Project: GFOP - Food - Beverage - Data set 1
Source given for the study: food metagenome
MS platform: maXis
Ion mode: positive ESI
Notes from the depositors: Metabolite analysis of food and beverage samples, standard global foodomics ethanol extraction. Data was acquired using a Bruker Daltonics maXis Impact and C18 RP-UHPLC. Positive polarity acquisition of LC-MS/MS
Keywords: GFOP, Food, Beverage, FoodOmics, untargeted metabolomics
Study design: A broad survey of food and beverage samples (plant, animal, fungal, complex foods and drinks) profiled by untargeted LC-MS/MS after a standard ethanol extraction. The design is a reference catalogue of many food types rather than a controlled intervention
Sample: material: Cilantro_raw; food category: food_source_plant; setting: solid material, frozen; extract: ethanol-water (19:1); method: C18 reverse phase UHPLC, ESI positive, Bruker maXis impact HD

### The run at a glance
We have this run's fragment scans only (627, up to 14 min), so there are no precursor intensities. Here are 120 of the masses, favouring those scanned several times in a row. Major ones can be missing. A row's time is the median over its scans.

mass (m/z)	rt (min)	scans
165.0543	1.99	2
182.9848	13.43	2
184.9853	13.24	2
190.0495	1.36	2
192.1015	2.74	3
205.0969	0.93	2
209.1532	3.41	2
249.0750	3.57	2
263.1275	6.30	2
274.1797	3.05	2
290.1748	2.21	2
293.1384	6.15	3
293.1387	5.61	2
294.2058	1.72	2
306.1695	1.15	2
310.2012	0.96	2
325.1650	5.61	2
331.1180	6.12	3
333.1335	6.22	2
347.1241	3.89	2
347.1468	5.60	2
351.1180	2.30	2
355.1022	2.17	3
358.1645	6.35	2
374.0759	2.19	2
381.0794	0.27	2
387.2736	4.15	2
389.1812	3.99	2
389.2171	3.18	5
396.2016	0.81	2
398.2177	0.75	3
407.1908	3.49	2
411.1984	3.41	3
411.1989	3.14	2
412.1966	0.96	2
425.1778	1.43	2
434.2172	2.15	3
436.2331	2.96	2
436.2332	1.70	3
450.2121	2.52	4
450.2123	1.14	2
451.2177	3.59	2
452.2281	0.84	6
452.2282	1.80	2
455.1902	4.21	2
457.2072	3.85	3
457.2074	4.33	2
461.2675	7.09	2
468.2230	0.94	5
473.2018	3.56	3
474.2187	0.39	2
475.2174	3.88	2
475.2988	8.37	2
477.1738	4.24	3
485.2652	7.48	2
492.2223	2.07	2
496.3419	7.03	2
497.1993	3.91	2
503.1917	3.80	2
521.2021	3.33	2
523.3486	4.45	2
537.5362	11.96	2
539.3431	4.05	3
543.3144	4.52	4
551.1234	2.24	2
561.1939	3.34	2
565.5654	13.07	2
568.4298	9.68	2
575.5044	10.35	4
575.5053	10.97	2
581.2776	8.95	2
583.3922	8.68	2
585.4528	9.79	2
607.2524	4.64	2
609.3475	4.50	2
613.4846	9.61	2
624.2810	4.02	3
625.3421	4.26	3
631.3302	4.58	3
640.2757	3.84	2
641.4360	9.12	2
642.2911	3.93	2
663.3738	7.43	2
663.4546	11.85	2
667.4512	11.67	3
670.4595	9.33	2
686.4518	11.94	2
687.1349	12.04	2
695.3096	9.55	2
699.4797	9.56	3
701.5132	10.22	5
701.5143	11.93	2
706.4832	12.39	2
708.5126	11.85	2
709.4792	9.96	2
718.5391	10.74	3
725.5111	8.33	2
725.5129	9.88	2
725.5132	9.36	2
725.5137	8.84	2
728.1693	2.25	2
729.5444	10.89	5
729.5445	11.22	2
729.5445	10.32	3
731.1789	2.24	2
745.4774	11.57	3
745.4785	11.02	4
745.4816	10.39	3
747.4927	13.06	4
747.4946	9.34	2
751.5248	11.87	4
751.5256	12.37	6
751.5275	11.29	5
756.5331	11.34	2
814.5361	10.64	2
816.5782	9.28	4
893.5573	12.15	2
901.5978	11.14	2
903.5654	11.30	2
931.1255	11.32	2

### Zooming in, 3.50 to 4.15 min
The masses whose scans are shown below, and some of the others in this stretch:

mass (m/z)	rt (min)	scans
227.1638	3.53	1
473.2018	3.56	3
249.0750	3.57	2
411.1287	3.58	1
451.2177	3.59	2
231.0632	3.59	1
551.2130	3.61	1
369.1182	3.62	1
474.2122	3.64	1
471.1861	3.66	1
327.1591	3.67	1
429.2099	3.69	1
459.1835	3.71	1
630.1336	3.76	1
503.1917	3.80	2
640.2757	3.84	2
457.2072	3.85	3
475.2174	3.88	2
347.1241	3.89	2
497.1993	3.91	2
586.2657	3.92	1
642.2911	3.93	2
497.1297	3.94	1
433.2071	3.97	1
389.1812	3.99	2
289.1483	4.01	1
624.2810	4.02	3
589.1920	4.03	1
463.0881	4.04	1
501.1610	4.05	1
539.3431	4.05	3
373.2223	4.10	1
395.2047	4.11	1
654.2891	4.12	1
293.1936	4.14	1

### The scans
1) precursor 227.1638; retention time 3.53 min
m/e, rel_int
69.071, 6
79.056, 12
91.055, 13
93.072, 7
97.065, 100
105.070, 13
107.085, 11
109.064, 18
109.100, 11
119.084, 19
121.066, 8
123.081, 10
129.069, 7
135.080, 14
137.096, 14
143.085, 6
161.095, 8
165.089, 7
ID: C13H23O3+; most likely C13H22O3 as [M+H]+. No structure assigned. Confidence 0.91.
Fragment ions:
161.095 C11H13O+
143.085 C11H11+
137.096 C9H13O+ (loss of C4H10O2)
129.069 C10H9+
123.081 C8H11O+
121.066 C8H9O+
109.100 C8H13+
109.064 C7H9O+
107.085 C8H11+
105.070 C8H9+
97.065 C6H9O+
91.055 C7H7+

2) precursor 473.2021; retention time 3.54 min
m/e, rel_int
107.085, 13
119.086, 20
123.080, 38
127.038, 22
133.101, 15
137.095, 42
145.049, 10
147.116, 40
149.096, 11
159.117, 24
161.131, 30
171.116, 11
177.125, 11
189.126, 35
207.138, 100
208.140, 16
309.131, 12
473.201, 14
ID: C22H33O11+; most likely C22H32O11 as [M+H]+. No structure assigned. Confidence 0.91.
Fragment ions:
473.201 C22H33O11+ (precursor)
309.131 C16H21O6+
207.138 C13H19O2+
189.126 C13H17O+
171.116 C13H15+
161.131 C12H17+
159.117 C12H15+
149.096 C10H13O+
147.116 C11H15+
145.049 C6H9O4+
137.095 C9H13O+
133.101 C10H13+
127.038 C6H7O3+
123.080 C8H11O+
119.086 C9H11+
107.085 C8H11+

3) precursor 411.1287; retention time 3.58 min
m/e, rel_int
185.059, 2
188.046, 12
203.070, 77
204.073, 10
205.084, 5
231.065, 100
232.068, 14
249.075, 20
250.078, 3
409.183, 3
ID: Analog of Tinnevellin glucoside (COc1cc(OC2OC(CO)C(O)C(O)C2O)cc2cc(C)c(C(C)=O)c(O)c12); mass difference +1.9793, +O -CH2. (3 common, 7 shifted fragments) Likely C19H22O10, observed as [M+H]+. The link is tentative.
Fragment ions:
249.075 C13H13O5+
231.065 C13H11O4+
205.084 C12H13O3+
203.070 C12H11O3+

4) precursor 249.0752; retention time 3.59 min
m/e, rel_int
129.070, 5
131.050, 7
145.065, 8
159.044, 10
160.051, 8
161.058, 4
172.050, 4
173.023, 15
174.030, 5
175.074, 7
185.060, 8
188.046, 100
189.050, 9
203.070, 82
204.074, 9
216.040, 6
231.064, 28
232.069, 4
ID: Composition C13H13O5+; not identified further. Confidence 1.00.
Fragment ions:
231.064 C13H11O4+ (loss of H2O)
203.070 C12H11O3+ (loss of CH2O2)
185.060 C12H9O2+ (loss of CH2O2 + H2O)
175.074 C11H11O2+ (loss of C2H2O3)
159.044 C10H7O2+ (loss of C3H6O3)
145.065 C10H9O+
131.050 C9H7O+
129.070 C10H9+

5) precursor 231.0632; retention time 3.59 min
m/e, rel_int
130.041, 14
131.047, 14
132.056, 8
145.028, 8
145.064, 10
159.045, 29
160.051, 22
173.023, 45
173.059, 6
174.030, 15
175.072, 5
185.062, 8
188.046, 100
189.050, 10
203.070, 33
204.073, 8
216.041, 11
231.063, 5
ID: Composition C13H11O4+; not identified further. Confidence 1.00.
Fragment ions:
231.063 C13H11O4+ (precursor)
203.070 C12H11O3+ (loss of CO)
173.059 C11H9O2+ (loss of C2H2O2)
159.045 C10H7O2+ (loss of C3H4O2)
145.064 C10H9O+ (loss of C3H2O3)
145.028 C9H5O2+ (loss of C4H6O2)

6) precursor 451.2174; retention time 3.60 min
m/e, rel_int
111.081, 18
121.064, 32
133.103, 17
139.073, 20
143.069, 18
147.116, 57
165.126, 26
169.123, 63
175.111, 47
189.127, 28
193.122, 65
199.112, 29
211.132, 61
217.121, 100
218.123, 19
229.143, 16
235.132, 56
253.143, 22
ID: C20H35O11+; most likely C20H34O11 as [M+H]+. No structure assigned. Confidence 0.93.
Ranked candidates for C20H34O11 [M+H]+:
CC(CC=CCC(C)C(CC(=O)O)OC1OC(CO)C(O)C(O)C1O)C(O)CC(=O)O: 23%
none of these: 77%
Fragment ions:
253.143 C14H21O4+
235.132 C14H19O3+
229.143 C12H21O4+
217.121 C14H17O2+
211.132 C12H19O3+
199.112 C14H15O+
193.122 C12H17O2+
189.127 C13H17O+
175.111 C12H15O+
169.123 C10H17O2+
165.126 C11H17O+
147.116 C11H15+
143.069 C7H11O3+
121.064 C8H9O+
111.081 C7H11O+

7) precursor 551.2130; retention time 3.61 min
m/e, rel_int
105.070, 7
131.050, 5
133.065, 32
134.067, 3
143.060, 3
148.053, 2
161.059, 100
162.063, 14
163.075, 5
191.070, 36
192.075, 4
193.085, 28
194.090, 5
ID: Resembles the [M+H-H2O]+ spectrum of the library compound (COc1ccc(C(OC2OC(CO)C(O)C(O)C2O)C(CO)Oc2ccc(C=CCO)cc2OC)cc1O, m/z 521.2017); the precursor differs by +CH2O. (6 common, 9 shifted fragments) Ion formula C27H35O12+. The link is tentative.
Fragment ions:
193.085 C11H13O3+
191.070 C11H11O3+
163.075 C10H11O2+
161.059 C10H9O2+
133.065 C9H9O+
131.050 C9H7O+
105.070 C8H9+

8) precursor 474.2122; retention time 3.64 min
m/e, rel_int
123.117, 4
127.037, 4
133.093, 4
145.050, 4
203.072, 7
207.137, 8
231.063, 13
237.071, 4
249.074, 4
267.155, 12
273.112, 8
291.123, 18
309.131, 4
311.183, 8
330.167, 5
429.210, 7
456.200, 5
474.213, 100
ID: Best ion formula, uncertain: C25H32NO8+. Confidence 0.53.
Fragment ions:
474.213 C25H32NO8+ (precursor)
456.200 C25H30NO7+ (loss of H2O)
311.183 C17H27O5+
309.131 C16H21O6+
291.123 C16H19O5+
273.112 C16H17O4+
249.074 C13H13O5+
231.063 C13H11O4+
207.137 C13H19O2+
145.050 C6H9O4+
123.117 C9H15+

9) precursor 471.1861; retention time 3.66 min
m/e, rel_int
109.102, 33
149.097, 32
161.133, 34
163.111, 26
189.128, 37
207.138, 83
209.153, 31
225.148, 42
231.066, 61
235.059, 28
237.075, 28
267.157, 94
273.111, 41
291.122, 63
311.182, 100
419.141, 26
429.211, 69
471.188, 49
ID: Mass differences fit C6H12O6 to 291.122. Low-mass fragments fit 161.133 C12H17+. No formula scored well. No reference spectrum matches.

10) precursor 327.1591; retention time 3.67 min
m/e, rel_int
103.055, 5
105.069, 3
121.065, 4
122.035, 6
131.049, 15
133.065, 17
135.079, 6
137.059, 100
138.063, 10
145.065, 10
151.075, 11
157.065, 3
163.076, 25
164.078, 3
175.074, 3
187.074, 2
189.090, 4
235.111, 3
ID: Composition C20H23O4+; not identified further. Confidence 1.00.
Fragment ions:
163.076 C10H11O2+
151.075 C9H11O2+
145.065 C10H9O+
137.059 C8H9O2+
135.079 C9H11O+
133.065 C9H9O+
131.049 C9H7O+
121.065 C8H9O+
103.055 C8H7+

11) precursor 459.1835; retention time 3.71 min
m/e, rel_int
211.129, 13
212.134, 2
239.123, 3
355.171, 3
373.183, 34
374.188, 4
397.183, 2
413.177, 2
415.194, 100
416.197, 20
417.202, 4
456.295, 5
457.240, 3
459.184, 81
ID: C19H32NaO11+; most likely C19H32O11 as [M+Na]+. No structure assigned. Confidence 0.92.
Fragment ions:
459.184 C19H32NaO11+ (precursor)
415.194 C18H32NaO9+ (loss of CO2)
373.183 C16H30NaO8+ (loss of C3H2O3)
211.129 C10H20NaO3+

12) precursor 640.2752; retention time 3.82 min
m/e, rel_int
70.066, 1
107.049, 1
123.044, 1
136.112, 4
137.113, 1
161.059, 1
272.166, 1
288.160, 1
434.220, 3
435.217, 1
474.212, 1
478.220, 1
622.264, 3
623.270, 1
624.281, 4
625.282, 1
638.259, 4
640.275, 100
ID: Mass differences fit H2O to 622.264, C6H10O5 to 478.220. Ranked ion formulas (unconfirmed): C34H42NO11+, score 0.62. Under C34H42NO11+: fragment formulas: 622.264 C34H40NO10+, 478.220 C28H32NO6+, 474.212 C25H32NO8+, 435.217 C27H31O5+, 434.220 C23H32NO7+, 288.160 C17H22NO3+, 272.166 C17H22NO2+, 161.059 C10H9O2+, 136.112 C9H14N+, 123.044 C7H7O2+, 107.049 C7H7O+, 70.066 C4H8N+. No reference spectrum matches.

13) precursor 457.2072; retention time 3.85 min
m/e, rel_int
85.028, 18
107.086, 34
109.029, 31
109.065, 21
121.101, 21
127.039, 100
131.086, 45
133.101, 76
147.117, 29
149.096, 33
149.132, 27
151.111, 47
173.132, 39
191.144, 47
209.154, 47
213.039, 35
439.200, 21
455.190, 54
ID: C22H33O10+; most likely C22H32O10 as [M+H]+. No structure assigned. Confidence 0.73.
Fragment ions:
213.039 C9H9O6+
209.154 C13H21O2+
191.144 C13H19O+
173.132 C13H17+
151.111 C10H15O+
149.132 C11H17+
149.096 C10H13O+
147.117 C11H15+
133.101 C10H13+
131.086 C10H11+
127.039 C6H7O3+
121.101 C9H13+
109.065 C7H9O+
109.029 C6H5O2+
107.086 C8H11+
85.028 C4H5O2+

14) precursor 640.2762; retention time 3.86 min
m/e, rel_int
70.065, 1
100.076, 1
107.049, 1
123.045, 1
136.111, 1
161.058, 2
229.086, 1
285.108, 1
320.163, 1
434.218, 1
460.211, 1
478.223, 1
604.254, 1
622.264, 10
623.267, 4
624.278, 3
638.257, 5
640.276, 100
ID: Mass differences fit H2O to 622.264, 2 H2O to 604.254, C6H12O6 to 460.211. Ranked ion formulas (unconfirmed): C34H42NO11+, score 0.70. Top candidate: [M+H]+ of C34H41NO11. Under C34H42NO11+: assigned product ions: 622.264 C34H40NO10+, 604.254 C34H38NO9+, 478.223 C28H32NO6+, 460.211 C28H30NO5+, 434.218 C23H32NO7+, 320.163 C21H22NO2+, 229.086 C14H13O3+, 161.058 C10H9O2+, 136.111 C9H14N+, 123.045 C7H7O2+, 107.049 C7H7O+, 100.076 C5H10NO+, 70.065 C4H8N+. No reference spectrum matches.

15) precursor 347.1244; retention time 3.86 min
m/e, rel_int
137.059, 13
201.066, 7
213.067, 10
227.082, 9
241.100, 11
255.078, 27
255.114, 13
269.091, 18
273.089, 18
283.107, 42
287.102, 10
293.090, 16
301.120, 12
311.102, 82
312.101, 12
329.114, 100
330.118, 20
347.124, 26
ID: C17H19N2O6+; most likely C17H18N2O6 as [M+H]+. No structure assigned. Confidence 0.87.
Ranked candidates for C17H18N2O6 [M+H]+:
O=Cc1cc(CCC(=O)O)c(Cc2[nH]c(C=O)cc2CCC(=O)O)[nH]1: 20%
none of these: 80%
Fragment ions:
347.124 C17H19N2O6+ (precursor)
329.114 C17H17N2O5+ (loss of H2O)
311.102 C17H15N2O4+ (loss of 2 H2O)
301.120 C16H17N2O4+ (loss of CH2O2)
293.090 C17H13N2O3+ (loss of 3 H2O)
287.102 C15H15N2O4+ (loss of C2H4O2)
283.107 C16H15N2O3+ (loss of CH2O2 + H2O)
273.089 C14H13N2O4+ (loss of C3H6O2)
269.091 C15H13N2O3+ (loss of C2H6O3)
255.114 C15H15N2O2+ (loss of C2H4O4)
255.078 C14H11N2O3+ (loss of C3H8O3)
227.082 C13H11N2O2+
213.067 C12H9N2O2+
201.066 C11H9N2O2+
137.059 C8H9O2+

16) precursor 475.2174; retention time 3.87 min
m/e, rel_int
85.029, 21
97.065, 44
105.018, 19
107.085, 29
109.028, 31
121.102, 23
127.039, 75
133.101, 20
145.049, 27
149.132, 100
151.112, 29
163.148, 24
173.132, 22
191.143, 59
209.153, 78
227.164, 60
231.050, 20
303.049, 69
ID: Best ion formula, uncertain: C22H35O11+. Confidence 0.53.
Fragment ions:
231.050 C9H11O7+
227.164 C13H23O3+
209.153 C13H21O2+
191.143 C13H19O+
173.132 C13H17+
163.148 C12H19+
151.112 C10H15O+
149.132 C11H17+
145.049 C6H9O4+
133.101 C10H13+
127.039 C6H7O3+
121.102 C9H13+
109.028 C6H5O2+
107.085 C8H11+
105.018 C3H5O4+
97.065 C6H9O+
85.029 C4H5O2+

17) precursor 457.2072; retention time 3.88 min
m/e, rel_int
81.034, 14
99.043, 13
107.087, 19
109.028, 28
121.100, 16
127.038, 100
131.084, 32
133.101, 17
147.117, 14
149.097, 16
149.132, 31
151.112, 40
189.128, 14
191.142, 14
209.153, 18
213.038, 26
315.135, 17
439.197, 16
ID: C22H33O10+; most likely C22H32O10 as [M+H]+. No structure assigned. Confidence 0.72.
Fragment ions:
439.197 C22H31O9+ (loss of H2O)
213.038 C9H9O6+
209.153 C13H21O2+
191.142 C13H19O+
189.128 C13H17O+
151.112 C10H15O+
149.132 C11H17+
149.097 C10H13O+
147.117 C11H15+
133.101 C10H13+
131.084 C10H11+
127.038 C6H7O3+
121.100 C9H13+
109.028 C6H5O2+
107.087 C8H11+
99.043 C5H7O2+
81.034 C5H5O+

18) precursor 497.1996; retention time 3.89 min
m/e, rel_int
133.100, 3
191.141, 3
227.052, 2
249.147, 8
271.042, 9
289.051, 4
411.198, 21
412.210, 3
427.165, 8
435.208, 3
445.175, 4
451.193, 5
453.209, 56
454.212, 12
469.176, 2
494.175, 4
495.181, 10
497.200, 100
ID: C22H34NaO11+; most likely C22H34O11 as [M+Na]+. No structure assigned. Confidence 0.78.
Fragment ions:
497.200 C22H34NaO11+ (precursor)
453.209 C21H34NaO9+ (loss of CO2)
451.193 C21H32NaO9+ (loss of CH2O2)
411.198 C19H32NaO8+ (loss of C3H2O3)
289.051 C9H14NaO9+
227.052 C8H12NaO6+
133.100 C10H13+

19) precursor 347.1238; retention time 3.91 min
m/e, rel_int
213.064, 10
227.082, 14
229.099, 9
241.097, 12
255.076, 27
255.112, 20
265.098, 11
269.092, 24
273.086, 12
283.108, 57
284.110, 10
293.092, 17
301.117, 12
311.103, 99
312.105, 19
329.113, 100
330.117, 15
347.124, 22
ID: C17H19N2O6+; most likely C17H18N2O6 as [M+H]+. No structure assigned. Confidence 0.94.
Fragment ions:
347.124 C17H19N2O6+ (precursor)
329.113 C17H17N2O5+ (loss of H2O)
311.103 C17H15N2O4+ (loss of 2 H2O)
301.117 C16H17N2O4+ (loss of CH2O2)
293.092 C17H13N2O3+ (loss of 3 H2O)
283.108 C16H15N2O3+ (loss of CH2O2 + H2O)
273.086 C14H13N2O4+ (loss of C3H6O2)
269.092 C15H13N2O3+ (loss of C2H6O3)
265.098 C16H13N2O2+
255.112 C15H15N2O2+ (loss of C2H4O4)
255.076 C14H11N2O3+ (loss of C3H8O3)
241.097 C14H13N2O2+
229.099 C13H13N2O2+
227.082 C13H11N2O2+

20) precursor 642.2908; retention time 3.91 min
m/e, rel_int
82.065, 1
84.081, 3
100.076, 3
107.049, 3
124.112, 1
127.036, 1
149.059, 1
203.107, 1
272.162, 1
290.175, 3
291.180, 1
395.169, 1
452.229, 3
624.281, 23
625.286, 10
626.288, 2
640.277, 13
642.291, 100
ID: Mass differences fit H2O to 624.281. Ranked ion formulas (unconfirmed): C34H44NO11+, score 0.73. Top candidate: [M+H]+ of C34H43NO11. Under C34H44NO11+: fragment formulas: 624.281 C34H42NO10+, 452.229 C23H34NO8+, 395.169 C20H27O8+, 290.175 C17H24NO3+, 272.162 C17H22NO2+, 149.059 C9H9O2+, 124.112 C8H14N+, 107.049 C7H7O+, 100.076 C5H10NO+, 84.081 C5H10N+, 82.065 C5H8N+. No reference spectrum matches.

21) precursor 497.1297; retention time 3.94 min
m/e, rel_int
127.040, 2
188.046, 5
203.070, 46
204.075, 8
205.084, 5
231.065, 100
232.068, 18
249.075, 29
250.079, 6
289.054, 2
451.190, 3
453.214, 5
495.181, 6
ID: C22H25O13+; most likely C22H24O13 as [M+H]+. No structure assigned. Confidence 0.89.
Fragment ions:
249.075 C13H13O5+
231.065 C13H11O4+
205.084 C12H13O3+
203.070 C12H11O3+

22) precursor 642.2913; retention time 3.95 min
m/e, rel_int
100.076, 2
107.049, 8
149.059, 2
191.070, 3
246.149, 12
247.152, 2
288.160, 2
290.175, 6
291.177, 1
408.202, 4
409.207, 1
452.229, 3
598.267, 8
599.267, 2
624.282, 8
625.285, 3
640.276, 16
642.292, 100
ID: Mass differences fit H2O to 624.282. Ranked ion formulas (unconfirmed): C34H44NO11+, score 0.61. Top candidate: [M+H]+ of C34H43NO11. Under C34H44NO11+: fragments: 624.282 C34H42NO10+, 598.267 C32H40NO10+, 452.229 C23H34NO8+, 408.202 C21H30NO7+, 290.175 C17H24NO3+, 288.160 C17H22NO3+, 246.149 C15H20NO2+, 191.070 C11H11O3+, 149.059 C9H9O2+, 107.049 C7H7O+, 100.076 C5H10NO+. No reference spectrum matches.

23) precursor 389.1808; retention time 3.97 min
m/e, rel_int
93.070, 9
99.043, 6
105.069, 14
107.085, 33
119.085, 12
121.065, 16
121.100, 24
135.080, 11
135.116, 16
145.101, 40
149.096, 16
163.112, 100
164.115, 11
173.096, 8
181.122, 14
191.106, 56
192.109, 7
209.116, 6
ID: Composition C18H29O9+; not identified further. Confidence 1.00.
Fragment ions:
209.116 C12H17O3+
191.106 C12H15O2+
181.122 C11H17O2+
173.096 C12H13O+
163.112 C11H15O+
149.096 C10H13O+
145.101 C11H13+
135.116 C10H15+
135.080 C9H11O+
121.100 C9H13+
121.065 C8H9O+
119.085 C9H11+
107.085 C8H11+
105.069 C8H9+
99.043 C5H7O2+
93.070 C7H9+

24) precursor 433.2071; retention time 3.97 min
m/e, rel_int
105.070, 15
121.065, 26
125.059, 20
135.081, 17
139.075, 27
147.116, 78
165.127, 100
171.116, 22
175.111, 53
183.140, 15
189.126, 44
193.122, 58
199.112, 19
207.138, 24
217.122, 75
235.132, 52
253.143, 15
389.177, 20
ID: Best ion formula, uncertain: C20H33O10+. Confidence 0.85.
Fragment ions:
389.177 C18H29O9+ (loss of C2H4O)
253.143 C14H21O4+
235.132 C14H19O3+
217.122 C14H17O2+
207.138 C13H19O2+
199.112 C14H15O+
193.122 C12H17O2+
189.126 C13H17O+
175.111 C12H15O+
171.116 C13H15+
165.127 C11H17O+
147.116 C11H15+
139.075 C8H11O2+
135.081 C9H11O+
125.059 C7H9O2+
121.065 C8H9O+
105.070 C8H9+

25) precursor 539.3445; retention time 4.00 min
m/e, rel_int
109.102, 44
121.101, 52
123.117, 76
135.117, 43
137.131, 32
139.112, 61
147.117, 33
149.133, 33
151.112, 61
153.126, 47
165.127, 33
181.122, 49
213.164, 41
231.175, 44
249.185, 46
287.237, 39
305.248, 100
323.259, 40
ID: Low-mass fragments fit 149.133 C11H17+, 147.117 C11H15+, 135.117 C10H15+, 123.117 C9H15+, 121.101 C9H13+, 109.102 C8H13+. No formula scored well. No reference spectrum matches.

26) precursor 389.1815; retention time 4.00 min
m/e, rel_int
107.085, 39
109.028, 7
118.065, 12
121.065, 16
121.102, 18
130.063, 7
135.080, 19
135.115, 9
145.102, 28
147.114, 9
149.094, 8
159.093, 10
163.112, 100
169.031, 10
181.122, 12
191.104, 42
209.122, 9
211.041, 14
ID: C18H29O9+; most likely C18H28O9 as [M+H]+. No structure assigned. Confidence 0.88.
Fragment ions:
181.122 C11H17O2+
163.112 C11H15O+
145.102 C11H13+
135.115 C10H15+
135.080 C9H11O+
121.102 C9H13+
121.065 C8H9O+
109.028 C6H5O2+
107.085 C8H11+

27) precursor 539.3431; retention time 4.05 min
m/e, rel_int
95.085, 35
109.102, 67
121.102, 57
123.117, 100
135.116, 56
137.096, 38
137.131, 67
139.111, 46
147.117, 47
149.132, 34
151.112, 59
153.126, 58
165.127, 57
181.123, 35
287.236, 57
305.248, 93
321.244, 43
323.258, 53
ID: Low-mass fragments fit 149.132 C11H17+, 147.117 C11H15+, 123.117 C9H15+, 121.102 C9H13+, 109.102 C8H13+, 95.085 C7H11+. No formula scored well. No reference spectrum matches.

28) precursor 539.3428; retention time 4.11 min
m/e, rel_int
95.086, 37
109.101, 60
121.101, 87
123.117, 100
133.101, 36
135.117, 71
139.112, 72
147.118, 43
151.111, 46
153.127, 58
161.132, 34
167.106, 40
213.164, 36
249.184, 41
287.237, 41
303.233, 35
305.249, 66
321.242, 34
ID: Low-mass fragments fit 135.117 C10H15+, 133.101 C10H13+, 123.117 C9H15+, 121.101 C9H13+, 109.101 C8H13+, 95.086 C7H11+. No formula scored well. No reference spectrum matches.

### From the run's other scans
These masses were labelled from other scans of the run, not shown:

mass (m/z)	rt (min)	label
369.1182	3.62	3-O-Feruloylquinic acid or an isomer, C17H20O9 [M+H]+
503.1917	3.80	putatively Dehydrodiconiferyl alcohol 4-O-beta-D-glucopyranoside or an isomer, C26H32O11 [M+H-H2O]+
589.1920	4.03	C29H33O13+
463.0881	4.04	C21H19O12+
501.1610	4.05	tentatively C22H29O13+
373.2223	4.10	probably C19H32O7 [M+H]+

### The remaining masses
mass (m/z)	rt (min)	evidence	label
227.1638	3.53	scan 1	probably C13H22O3 [M+H]+
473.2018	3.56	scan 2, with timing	probably C22H32O11 [M+H]+, though it may just be [M+Na]+ of the molecule that gives 451.2177 (C20H34O11)
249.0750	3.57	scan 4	C13H13O5+
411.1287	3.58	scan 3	probably C19H22O10 [M+H]+
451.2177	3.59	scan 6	probably C20H34O11 [M+H]+
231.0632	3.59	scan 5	C13H11O4+
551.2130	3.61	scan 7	C27H35O12+
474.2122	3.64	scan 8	tentatively C25H32NO8+
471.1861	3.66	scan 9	unknown
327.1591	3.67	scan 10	C20H23O4+
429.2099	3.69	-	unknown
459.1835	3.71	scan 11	probably C19H32O11 [M+Na]+
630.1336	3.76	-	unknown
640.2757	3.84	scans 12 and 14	unknown
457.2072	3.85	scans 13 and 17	probably C22H32O10 [M+H]+
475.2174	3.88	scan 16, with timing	probably [M+H]+ of the molecule that gives 497.1993 (C22H34O11)
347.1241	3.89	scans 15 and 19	probably C17H18N2O6 [M+H]+
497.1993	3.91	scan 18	probably C22H34O11 [M+Na]+
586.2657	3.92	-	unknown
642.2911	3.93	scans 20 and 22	unknown
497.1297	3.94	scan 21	probably C22H24O13 [M+H]+
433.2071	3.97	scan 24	tentatively C20H33O10+
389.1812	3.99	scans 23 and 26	probably C18H28O9 [M+H]+
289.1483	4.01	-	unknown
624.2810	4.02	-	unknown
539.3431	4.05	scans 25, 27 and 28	unknown
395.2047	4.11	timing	probably [M+Na]+ of the molecule that gives 373.2223 (C19H32O7)
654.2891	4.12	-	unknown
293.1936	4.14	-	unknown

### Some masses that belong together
- At 3.91 min, 2 masses probably come from one molecule, C22H34O11: 497.1993 [M+Na]+ and 475.2174 [M+H]+.
- At 4.10 min, 2 masses probably come from one molecule, C19H32O7: 373.2223 [M+H]+ and 395.2047 [M+Na]+.